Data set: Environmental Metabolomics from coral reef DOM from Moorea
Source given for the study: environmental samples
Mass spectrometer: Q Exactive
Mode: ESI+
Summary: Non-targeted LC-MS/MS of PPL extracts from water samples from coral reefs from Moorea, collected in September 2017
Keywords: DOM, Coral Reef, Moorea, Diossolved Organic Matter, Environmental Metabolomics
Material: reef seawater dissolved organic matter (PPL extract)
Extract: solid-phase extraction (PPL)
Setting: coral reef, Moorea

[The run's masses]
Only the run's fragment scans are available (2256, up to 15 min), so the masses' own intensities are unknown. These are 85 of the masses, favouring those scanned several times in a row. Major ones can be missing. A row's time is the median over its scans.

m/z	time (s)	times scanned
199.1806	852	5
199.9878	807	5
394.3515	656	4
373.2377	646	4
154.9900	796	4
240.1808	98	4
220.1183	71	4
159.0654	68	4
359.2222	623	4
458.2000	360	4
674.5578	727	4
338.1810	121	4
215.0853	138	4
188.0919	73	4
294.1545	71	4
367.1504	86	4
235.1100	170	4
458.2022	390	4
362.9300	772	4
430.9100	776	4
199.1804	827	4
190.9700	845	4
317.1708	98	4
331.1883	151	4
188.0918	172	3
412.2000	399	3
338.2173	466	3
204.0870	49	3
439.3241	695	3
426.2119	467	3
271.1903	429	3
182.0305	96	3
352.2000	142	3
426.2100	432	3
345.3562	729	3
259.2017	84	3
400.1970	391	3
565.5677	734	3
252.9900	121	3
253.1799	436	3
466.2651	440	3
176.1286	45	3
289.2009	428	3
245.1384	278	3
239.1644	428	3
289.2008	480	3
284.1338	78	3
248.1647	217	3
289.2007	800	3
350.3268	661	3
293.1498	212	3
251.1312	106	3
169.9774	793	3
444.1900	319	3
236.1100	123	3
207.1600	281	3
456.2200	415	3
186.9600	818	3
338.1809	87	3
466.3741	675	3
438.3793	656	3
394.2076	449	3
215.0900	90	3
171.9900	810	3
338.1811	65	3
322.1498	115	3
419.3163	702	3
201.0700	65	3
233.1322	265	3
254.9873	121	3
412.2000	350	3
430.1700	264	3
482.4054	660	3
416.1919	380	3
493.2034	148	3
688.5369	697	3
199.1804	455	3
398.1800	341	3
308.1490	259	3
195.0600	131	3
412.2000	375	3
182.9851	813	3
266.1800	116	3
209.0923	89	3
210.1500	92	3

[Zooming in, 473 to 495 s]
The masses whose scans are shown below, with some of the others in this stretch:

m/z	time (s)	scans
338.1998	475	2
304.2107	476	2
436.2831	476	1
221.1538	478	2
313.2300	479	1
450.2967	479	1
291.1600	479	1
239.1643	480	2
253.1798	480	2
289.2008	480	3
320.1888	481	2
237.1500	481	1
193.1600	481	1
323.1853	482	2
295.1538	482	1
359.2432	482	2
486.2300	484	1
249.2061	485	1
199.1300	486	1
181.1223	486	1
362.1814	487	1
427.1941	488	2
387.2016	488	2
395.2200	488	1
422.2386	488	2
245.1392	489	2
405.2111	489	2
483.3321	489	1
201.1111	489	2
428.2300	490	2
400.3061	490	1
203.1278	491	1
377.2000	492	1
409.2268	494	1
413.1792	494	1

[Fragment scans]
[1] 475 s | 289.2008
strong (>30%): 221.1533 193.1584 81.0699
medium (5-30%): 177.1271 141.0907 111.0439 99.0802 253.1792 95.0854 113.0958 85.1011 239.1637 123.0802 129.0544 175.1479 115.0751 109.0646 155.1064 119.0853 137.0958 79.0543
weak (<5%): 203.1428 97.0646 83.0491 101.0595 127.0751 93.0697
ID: Ion C15H29O5+, likely [M+H]+ of C15H28O5; structure open.
Peak assignments:
- 79.0543 C6H7+
- 81.0699 C6H9+
- 83.0491 C5H7O+
- 85.1011 C6H13+
- 93.0697 C7H9+
- 95.0854 C7H11+ (loss of C8H18O5)
- 97.0646 C6H9O+ (loss of C9H20O4)
- 99.0802 C6H11O+ (loss of C9H18O4)
- 101.0595 C5H9O2+ (loss of C10H20O3)
- 109.0646 C7H9O+
- 111.0439 C6H7O2+
- 113.0958 C7H13O+ (loss of C8H16O4)
- 115.0751 C6H11O2+ (loss of C9H18O3)
- 119.0853 C9H11+
- 123.0802 C8H11O+
- 127.0751 C7H11O2+ (loss of C8H18O3)
- 129.0544 C6H9O3+ (loss of C9H20O2)
- 137.0958 C9H13O+
- 141.0907 C8H13O2+ (loss of C7H16O3)
- 155.1064 C9H15O2+ (loss of C6H14O3)
- 175.1479 C13H19+
- 177.1271 C12H17O+
- 193.1584 C13H21O+
- 203.1428 C14H19O+
- 221.1533 C14H21O2+
- 239.1637 C14H23O3+
- 253.1792 C15H25O3+ (loss of 2 H2O)

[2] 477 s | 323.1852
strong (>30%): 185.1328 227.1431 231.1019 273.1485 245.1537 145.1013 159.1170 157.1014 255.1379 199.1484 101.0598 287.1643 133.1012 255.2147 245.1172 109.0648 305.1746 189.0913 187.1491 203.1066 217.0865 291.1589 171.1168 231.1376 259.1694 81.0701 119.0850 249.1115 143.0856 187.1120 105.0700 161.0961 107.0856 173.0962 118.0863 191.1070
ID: Ion C18H27O5+, likely [M+H]+ of C18H26O5; structure open.
Peak assignments:
- 81.0701 C6H9+
- 101.0598 C5H9O2+
- 105.0700 C8H9+
- 107.0856 C8H11+
- 109.0648 C7H9O+
- 119.0850 C9H11+
- 133.1012 C10H13+ (loss of C8H14O5)
- 143.0856 C11H11+ (loss of C7H16O5)
- 145.1013 C11H13+ (loss of C7H14O5)
- 157.1014 C12H13+ (loss of C6H14O5)
- 159.1170 C12H15+ (loss of C6H12O5)
- 161.0961 C11H13O+ (loss of C7H14O4)
- 171.1168 C13H15+ (loss of C5H12O5)
- 173.0962 C12H13O+ (loss of C6H14O4)
- 185.1328 C14H17+ (loss of C4H10O5)
- 187.1120 C13H15O+ (loss of C5H12O4)
- 187.1491 C14H19+ (loss of C4H8O5)
- 189.0913 C12H13O2+ (loss of C6H14O3)
- 191.1070 C12H15O2+ (loss of C6H12O3)
- 199.1484 C15H19+ (loss of C3H8O5)
- 203.1066 C13H15O2+ (loss of C5H12O3)
- 227.1431 C16H19O+
- 231.1376 C15H19O2+ (loss of C3H8O3)
- 245.1172 C15H17O3+
- 245.1537 C16H21O2+ (loss of C2H6O3)
- 249.1115 C14H17O4+ (loss of C4H10O)
- 255.1379 C17H19O2+
- 259.1694 C17H23O2+ (loss of CH2O2 + H2O)
- 273.1485 C17H21O3+
- 287.1643 C18H23O3+ (loss of 2 H2O)
- 291.1589 C17H23O4+ (loss of CH4O)
- 305.1746 C18H25O4+ (loss of H2O)

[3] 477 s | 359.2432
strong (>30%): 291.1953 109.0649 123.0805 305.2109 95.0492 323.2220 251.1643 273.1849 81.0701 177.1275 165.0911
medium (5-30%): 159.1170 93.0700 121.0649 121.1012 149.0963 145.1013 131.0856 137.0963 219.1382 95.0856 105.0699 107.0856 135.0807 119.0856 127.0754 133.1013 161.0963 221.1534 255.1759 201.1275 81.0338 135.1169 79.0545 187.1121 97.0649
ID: Ion C19H35O6+, likely [M+H]+ of C19H34O6; structure open. Class: Fatty Acyls.
Peak assignments:
- 79.0545 C6H7+
- 81.0338 C5H5O+
- 81.0701 C6H9+
- 93.0700 C7H9+
- 95.0492 C6H7O+
- 95.0856 C7H11+
- 97.0649 C6H9O+
- 105.0699 C8H9+
- 107.0856 C8H11+
- 109.0649 C7H9O+
- 119.0856 C9H11+
- 121.0649 C8H9O+
- 121.1012 C9H13+
- 123.0805 C8H11O+
- 127.0754 C7H11O2+
- 131.0856 C10H11+
- 133.1013 C10H13+
- 135.0807 C9H11O+
- 135.1169 C10H15+
- 137.0963 C9H13O+
- 145.1013 C11H13+
- 149.0963 C10H13O+
- 159.1170 C12H15+
- 161.0963 C11H13O+
- 165.0911 C10H13O2+
- 177.1275 C12H17O+
- 187.1121 C13H15O+
- 273.1849 C18H25O2+
- 291.1953 C18H27O3+
- 305.2109 C19H29O3+ (loss of 3 H2O)
- 323.2220 C19H31O4+ (loss of 2 H2O)

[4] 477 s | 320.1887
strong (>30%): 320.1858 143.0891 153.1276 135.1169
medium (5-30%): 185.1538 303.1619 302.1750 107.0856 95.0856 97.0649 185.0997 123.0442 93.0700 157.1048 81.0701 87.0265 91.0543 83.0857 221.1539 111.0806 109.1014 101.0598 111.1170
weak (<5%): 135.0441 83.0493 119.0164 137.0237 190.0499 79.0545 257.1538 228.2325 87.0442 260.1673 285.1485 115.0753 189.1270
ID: Losses from the precursor: NH3 to 303.1619. Ranked ion formulas (unconfirmed): C15H30NO4S+ 0.89. Under C15H30NO4S+: peaks explained: 303.1619 C15H27O4S+, 260.1673 C13H26NO2S+, 228.2325 C14H30NO+, 221.1539 C14H21O2+, 189.1270 C13H17O+, 185.1538 C11H21O2+, 185.0997 C10H17OS+, 157.1048 C9H17S+, 153.1276 C10H17O+, 143.0891 C8H15S+, 137.0237 C7H5O3+, 135.1169 C10H15+, 135.0441 C8H7O2+, 123.0442 C7H7O2+, 119.0164 C4H7O2S+, 115.0753 C6H11O2+, 111.1170 C8H15+, 111.0806 C7H11O+, 109.1014 C8H13+, 107.0856 C8H11+, 101.0598 C5H9O2+, 97.0649 C6H9O+, 95.0856 C7H11+, 93.0700 C7H9+, 91.0543 C7H7+, 87.0442 C4H7O2+, 87.0265 C4H7S+, 83.0857 C6H11+, 83.0493 C5H7O+, 81.0701 C6H9+, 79.0545 C6H7+. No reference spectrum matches.

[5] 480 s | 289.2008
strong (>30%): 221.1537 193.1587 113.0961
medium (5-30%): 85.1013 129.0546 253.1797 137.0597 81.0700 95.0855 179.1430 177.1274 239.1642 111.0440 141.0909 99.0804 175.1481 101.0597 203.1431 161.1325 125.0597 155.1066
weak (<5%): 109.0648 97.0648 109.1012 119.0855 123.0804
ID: Ion C15H29O5+, likely [M+H]+ of C15H28O5; structure open.
Peak assignments:
- 81.0700 C6H9+
- 85.1013 C6H13+
- 95.0855 C7H11+ (loss of C8H18O5)
- 97.0648 C6H9O+ (loss of C9H20O4)
- 99.0804 C6H11O+ (loss of C9H18O4)
- 101.0597 C5H9O2+ (loss of C10H20O3)
- 109.0648 C7H9O+
- 109.1012 C8H13+ (loss of C7H16O5)
- 111.0440 C6H7O2+
- 113.0961 C7H13O+ (loss of C8H16O4)
- 119.0855 C9H11+
- 123.0804 C8H11O+
- 125.0597 C7H9O2+
- 129.0546 C6H9O3+ (loss of C9H20O2)
- 137.0597 C8H9O2+
- 141.0909 C8H13O2+ (loss of C7H16O3)
- 155.1066 C9H15O2+ (loss of C6H14O3)
- 161.1325 C12H17+
- 175.1481 C13H19+
- 177.1274 C12H17O+
- 179.1430 C12H19O+
- 193.1587 C13H21O+
- 203.1431 C14H19O+
- 221.1537 C14H21O2+
- 239.1642 C14H23O3+
- 253.1797 C15H25O3+ (loss of 2 H2O)

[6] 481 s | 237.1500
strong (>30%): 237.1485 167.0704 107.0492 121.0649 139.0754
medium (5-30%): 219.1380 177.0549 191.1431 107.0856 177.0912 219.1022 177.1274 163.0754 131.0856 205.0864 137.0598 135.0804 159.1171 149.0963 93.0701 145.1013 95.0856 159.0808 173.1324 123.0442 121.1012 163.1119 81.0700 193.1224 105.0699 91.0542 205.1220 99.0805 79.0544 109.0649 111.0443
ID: Ion C14H21O3+, likely [M+H]+ of C14H20O3; structure open.
Peak assignments:
- 79.0544 C6H7+ (loss of C8H14O3)
- 81.0700 C6H9+ (loss of C8H12O3)
- 91.0542 C7H7+ (loss of C7H14O3)
- 93.0701 C7H9+ (loss of C7H12O3)
- 95.0856 C7H11+ (loss of C7H10O3)
- 99.0805 C6H11O+ (loss of C8H10O2)
- 105.0699 C8H9+ (loss of C6H12O3)
- 107.0492 C7H7O+ (loss of C7H14O2)
- 107.0856 C8H11+ (loss of C6H10O3)
- 109.0649 C7H9O+ (loss of C7H12O2)
- 111.0443 C6H7O2+ (loss of C8H14O)
- 121.0649 C8H9O+ (loss of C6H12O2)
- 121.1012 C9H13+ (loss of C5H8O3)
- 123.0442 C7H7O2+ (loss of C7H14O)
- 131.0856 C10H11+ (loss of C4H10O3)
- 135.0804 C9H11O+ (loss of C5H10O2)
- 137.0598 C8H9O2+ (loss of C6H12O)
- 139.0754 C8H11O2+ (loss of C6H10O)
- 145.1013 C11H13+ (loss of C3H8O3)
- 149.0963 C10H13O+ (loss of C4H8O2)
- 159.0808 C11H11O+
- 159.1171 C12H15+ (loss of C2H6O3)
- 163.0754 C10H11O2+ (loss of C4H10O)
- 163.1119 C11H15O+ (loss of C3H6O2)
- 167.0704 C9H11O3+ (loss of C5H10)
- 173.1324 C13H17+ (loss of CH2O2 + H2O)
- 177.0912 C11H13O2+ (loss of C3H8O)
- 177.1274 C12H17O+ (loss of C2H4O2)
- 191.1431 C13H19O+ (loss of CH2O2)
- 193.1224 C12H17O2+ (loss of C2H4O)
- 205.1220 C13H17O2+ (loss of CH4O)
- 219.1380 C14H19O2+ (loss of H2O)
- 237.1485 precursor

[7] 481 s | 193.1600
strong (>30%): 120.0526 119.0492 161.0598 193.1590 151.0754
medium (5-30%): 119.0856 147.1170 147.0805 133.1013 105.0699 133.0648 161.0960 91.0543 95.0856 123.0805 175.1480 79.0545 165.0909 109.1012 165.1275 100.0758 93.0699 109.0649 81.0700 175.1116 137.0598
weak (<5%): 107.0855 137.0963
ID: The ion is C13H21O+. Much of the strong signal is not assigned to this ion.

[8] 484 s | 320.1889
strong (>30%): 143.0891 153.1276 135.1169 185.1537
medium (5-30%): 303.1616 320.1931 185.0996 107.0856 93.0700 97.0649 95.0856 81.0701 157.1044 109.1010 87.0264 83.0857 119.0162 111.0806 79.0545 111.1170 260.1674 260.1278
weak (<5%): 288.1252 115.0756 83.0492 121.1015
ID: The ion is C15H30NO4S+.
Peak assignments:
- 79.0545 C6H7+
- 81.0701 C6H9+
- 83.0492 C5H7O+
- 83.0857 C6H11+
- 87.0264 C4H7S+
- 93.0700 C7H9+
- 95.0856 C7H11+
- 97.0649 C6H9O+
- 107.0856 C8H11+
- 109.1010 C8H13+
- 111.0806 C7H11O+
- 111.1170 C8H15+
- 115.0756 C6H11O2+
- 119.0162 C4H7O2S+
- 121.1015 C9H13+
- 135.1169 C10H15+
- 143.0891 C8H15S+ (loss of C7H15NO4)
- 153.1276 C10H17O+ (loss of C5H13NO3S)
- 157.1044 C9H17S+ (loss of C6H13NO4)
- 185.0996 C10H17OS+ (loss of C5H13NO3)
- 185.1537 C11H21O2+ (loss of C4H9NO2S)
- 260.1674 C13H26NO2S+ (loss of C2H4O2)
- 303.1616 C15H27O4S+ (loss of NH3)
- 320.1931 precursor

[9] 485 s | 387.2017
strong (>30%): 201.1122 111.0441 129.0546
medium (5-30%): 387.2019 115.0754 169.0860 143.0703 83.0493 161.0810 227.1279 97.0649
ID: Ion formula probably C19H31O8+.
Peak assignments:
- 83.0493 C5H7O+
- 97.0649 C6H9O+
- 111.0441 C6H7O2+
- 115.0754 C6H11O2+
- 129.0546 C6H9O3+
- 143.0703 C7H11O3+
- 161.0810 C7H13O4+
- 169.0860 C9H13O3+
- 201.1122 C10H17O4+ (loss of C9H14O4)
- 227.1279 C12H19O4+ (loss of C7H12O4)
- 387.2019 precursor

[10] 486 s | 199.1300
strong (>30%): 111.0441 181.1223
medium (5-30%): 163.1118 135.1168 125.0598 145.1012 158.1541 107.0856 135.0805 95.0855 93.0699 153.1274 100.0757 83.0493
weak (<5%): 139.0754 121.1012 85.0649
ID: By mass alone: 125.0598 C7H9O2+. No confident formula. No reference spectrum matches.

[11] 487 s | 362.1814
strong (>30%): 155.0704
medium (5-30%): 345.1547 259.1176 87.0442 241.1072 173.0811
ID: [M+NH4]+ of C16H24O8; best candidate, uncertain: CC1CC(=O)OC(C)CC(=O)OC(C)CC(=O)OC(C)CC(=O)O1.
Candidates for C16H24O8 [M+NH4]+, with the chance of each:
- CC1CC(=O)OC(C)CC(=O)OC(C)CC(=O)OC(C)CC(=O)O1: 60%
- none of these: 40%
Peak assignments:
- 87.0442 C4H7O2+
- 155.0704 C8H11O3+
- 173.0811 C8H13O4+ (loss of C8H15NO4)
- 241.1072 C12H17O5+ (loss of C4H11NO3)
- 259.1176 C12H19O6+ (loss of C4H9NO2)
- 345.1547 C16H25O8+ (loss of NH3)

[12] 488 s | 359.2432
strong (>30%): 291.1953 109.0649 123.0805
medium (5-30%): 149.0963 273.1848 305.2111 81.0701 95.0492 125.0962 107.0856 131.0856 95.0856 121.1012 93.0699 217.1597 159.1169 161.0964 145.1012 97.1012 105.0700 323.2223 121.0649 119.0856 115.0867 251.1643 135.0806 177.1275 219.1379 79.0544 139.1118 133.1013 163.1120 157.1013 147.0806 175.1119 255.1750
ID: Ion C19H35O6+, likely [M+H]+ of C19H34O6; structure open.
Peak assignments:
- 79.0544 C6H7+
- 81.0701 C6H9+
- 93.0699 C7H9+
- 95.0492 C6H7O+
- 95.0856 C7H11+
- 97.1012 C7H13+
- 105.0700 C8H9+
- 107.0856 C8H11+
- 109.0649 C7H9O+
- 119.0856 C9H11+
- 121.0649 C8H9O+
- 121.1012 C9H13+
- 123.0805 C8H11O+
- 125.0962 C8H13O+
- 131.0856 C10H11+
- 133.1013 C10H13+
- 135.0806 C9H11O+
- 139.1118 C9H15O+
- 145.1012 C11H13+
- 147.0806 C10H11O+
- 149.0963 C10H13O+
- 157.1013 C12H13+
- 159.1169 C12H15+
- 161.0964 C11H13O+
- 163.1120 C11H15O+
- 175.1119 C12H15O+
- 177.1275 C12H17O+
- 255.1750 C18H23O+
- 273.1848 C18H25O2+
- 291.1953 C18H27O3+
- 305.2111 C19H29O3+ (loss of 3 H2O)
- 323.2223 C19H31O4+ (loss of 2 H2O)

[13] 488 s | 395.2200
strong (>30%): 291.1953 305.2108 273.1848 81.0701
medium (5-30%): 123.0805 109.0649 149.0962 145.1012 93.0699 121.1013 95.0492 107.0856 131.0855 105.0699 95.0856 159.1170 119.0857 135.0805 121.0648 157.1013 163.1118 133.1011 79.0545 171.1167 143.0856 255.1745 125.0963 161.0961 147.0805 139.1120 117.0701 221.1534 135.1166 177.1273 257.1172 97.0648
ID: By mass alone: 171.1167 C13H15+, 163.1118 C11H15O+, 159.1170 C12H15+, 157.1013 C12H13+, 149.0962 C10H13O+, 145.1012 C11H13+, 143.0856 C11H11+, 139.1120 C9H15O+, 135.1166 C10H15+, 135.0805 C9H11O+, 133.1011 C10H13+, 131.0855 C10H11+, 125.0963 C8H13O+, 123.0805 C8H11O+, 121.1013 C9H13+, 121.0648 C8H9O+, 119.0857 C9H11+, 117.0701 C9H9+, 109.0649 C7H9O+, 107.0856 C8H11+, 105.0699 C8H9+, 97.0648 C6H9O+, 95.0856 C7H11+, 95.0492 C6H7O+, 93.0699 C7H9+, 81.0701 C6H9+, 79.0545 C6H7+. Ranked ion formulas (unconfirmed): C23H32NaO4+ 0.09. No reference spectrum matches.

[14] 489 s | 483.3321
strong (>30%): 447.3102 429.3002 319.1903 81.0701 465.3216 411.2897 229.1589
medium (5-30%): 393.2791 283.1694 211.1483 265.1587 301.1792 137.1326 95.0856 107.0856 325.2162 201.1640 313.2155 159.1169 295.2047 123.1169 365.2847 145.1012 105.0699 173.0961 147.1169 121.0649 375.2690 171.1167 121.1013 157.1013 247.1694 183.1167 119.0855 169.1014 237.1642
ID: Ion C27H47O7+, likely [M+H]+ of C27H46O7; structure open.
Peak assignments:
- 81.0701 C6H9+
- 95.0856 C7H11+
- 105.0699 C8H9+
- 107.0856 C8H11+
- 119.0855 C9H11+
- 121.0649 C8H9O+
- 121.1013 C9H13+
- 123.1169 C9H15+
- 137.1326 C10H17+
- 145.1012 C11H13+
- 147.1169 C11H15+
- 157.1013 C12H13+
- 159.1169 C12H15+
- 169.1014 C13H13+
- 171.1167 C13H15+
- 173.0961 C12H13O+
- 183.1167 C14H15+
- 201.1640 C15H21+
- 211.1483 C16H19+
- 229.1589 C16H21O+
- 237.1642 C18H21+
- 247.1694 C16H23O2+
- 265.1587 C19H21O+
- 365.2847 C26H37O+
- 393.2791 C27H37O2+
- 411.2897 C27H39O3+
- 429.3002 C27H41O4+ (loss of 3 H2O)
- 447.3102 C27H43O5+ (loss of 2 H2O)
- 465.3216 C27H45O6+ (loss of H2O)

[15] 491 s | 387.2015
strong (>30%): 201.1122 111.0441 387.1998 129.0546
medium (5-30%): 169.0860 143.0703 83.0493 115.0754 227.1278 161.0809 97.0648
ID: Ion formula probably C19H31O8+.
Peak assignments:
- 83.0493 C5H7O+
- 97.0648 C6H9O+
- 111.0441 C6H7O2+
- 115.0754 C6H11O2+
- 129.0546 C6H9O3+
- 143.0703 C7H11O3+
- 161.0809 C7H13O4+
- 169.0860 C9H13O3+
- 201.1122 C10H17O4+ (loss of C9H14O4)
- 227.1278 C12H19O4+ (loss of C7H12O4)
- 387.1998 precursor

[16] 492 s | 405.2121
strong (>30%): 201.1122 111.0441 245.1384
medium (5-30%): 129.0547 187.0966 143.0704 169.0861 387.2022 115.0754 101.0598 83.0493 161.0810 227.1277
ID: Ion C19H33O9+, likely [M+H]+ of C19H32O9; structure open.
Peak assignments:
- 83.0493 C5H7O+
- 101.0598 C5H9O2+
- 111.0441 C6H7O2+
- 115.0754 C6H11O2+
- 129.0547 C6H9O3+
- 143.0704 C7H11O3+
- 161.0810 C7H13O4+
- 169.0861 C9H13O3+
- 187.0966 C9H15O4+
- 201.1122 C10H17O4+
- 227.1277 C12H19O4+ (loss of C7H14O5)
- 245.1384 C12H21O5+ (loss of C7H12O4)
- 387.2022 C19H31O8+ (loss of H2O)

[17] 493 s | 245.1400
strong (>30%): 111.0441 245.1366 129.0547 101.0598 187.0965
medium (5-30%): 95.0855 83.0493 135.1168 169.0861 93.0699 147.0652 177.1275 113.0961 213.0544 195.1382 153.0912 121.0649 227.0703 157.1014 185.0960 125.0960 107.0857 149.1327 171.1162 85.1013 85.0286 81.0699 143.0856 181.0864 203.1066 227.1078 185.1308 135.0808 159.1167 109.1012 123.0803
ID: By mass alone: 149.1327 C11H17+, 135.1168 C10H15+, 129.0547 C6H9O3+, 125.0960 C8H13O+, 123.0803 C8H11O+, 113.0961 C7H13O+, 111.0441 C6H7O2+, 109.1012 C8H13+, 107.0857 C8H11+, 101.0598 C5H9O2+, 95.0855 C7H11+, 93.0699 C7H9+, 85.1013 C6H13+, 85.0286 C4H5O2+, 83.0493 C5H7O+, 81.0699 C6H9+. No confident formula. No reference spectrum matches.

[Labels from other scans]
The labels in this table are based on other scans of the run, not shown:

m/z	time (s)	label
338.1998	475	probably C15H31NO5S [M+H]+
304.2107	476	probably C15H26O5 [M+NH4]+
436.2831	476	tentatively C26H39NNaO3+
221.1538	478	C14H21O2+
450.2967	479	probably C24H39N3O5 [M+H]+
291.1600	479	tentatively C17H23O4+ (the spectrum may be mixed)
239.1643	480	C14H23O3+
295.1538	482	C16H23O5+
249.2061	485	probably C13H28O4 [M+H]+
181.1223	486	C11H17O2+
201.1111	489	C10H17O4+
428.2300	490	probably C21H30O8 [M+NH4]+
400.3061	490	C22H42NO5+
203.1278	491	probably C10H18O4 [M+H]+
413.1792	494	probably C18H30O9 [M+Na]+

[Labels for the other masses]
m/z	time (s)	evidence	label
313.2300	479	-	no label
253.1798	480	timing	probably [M+H-2H2O]+ of the molecule that gives 289.2008 (C15H28O5)
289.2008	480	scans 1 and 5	probably C15H28O5 [M+H]+
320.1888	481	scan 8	C15H30NO4S+
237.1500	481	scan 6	probably C14H20O3 [M+H]+
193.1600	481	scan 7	probably C13H21O+ (the spectrum may be mixed)
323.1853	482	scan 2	probably C18H26O5 [M+H]+
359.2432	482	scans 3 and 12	probably C19H34O6 [M+H]+
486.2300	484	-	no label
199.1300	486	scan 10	no label
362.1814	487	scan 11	tentatively CC1CC(=O)OC(C)CC(=O)OC(C)CC(=O)OC(C)CC(=O)O1, C16H24O8 [M+NH4]+
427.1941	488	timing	probably [M+Na]+ of the molecule that gives 405.2111 (C19H32O9)
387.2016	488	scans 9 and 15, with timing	probably [M+H-H2O]+ of the molecule that gives 405.2111 (C19H32O9)
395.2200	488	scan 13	no label
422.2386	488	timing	probably [M+NH4]+ of the molecule that gives 405.2111 (C19H32O9)
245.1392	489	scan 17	no label
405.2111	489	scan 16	probably C19H32O9 [M+H]+
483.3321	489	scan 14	probably C27H46O7 [M+H]+
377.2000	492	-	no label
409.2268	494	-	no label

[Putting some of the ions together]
- At 480 s, 2 masses probably come from one molecule, C15H28O5: 289.2008 [M+H]+ and 253.1798 [M+H-2H2O]+.
- At 489 s, 4 masses probably come from one molecule, C19H32O9: 405.2111 [M+H]+, 427.1941 [M+Na]+, 422.2386 [M+NH4]+ and 387.2016 [M+H-H2O]+.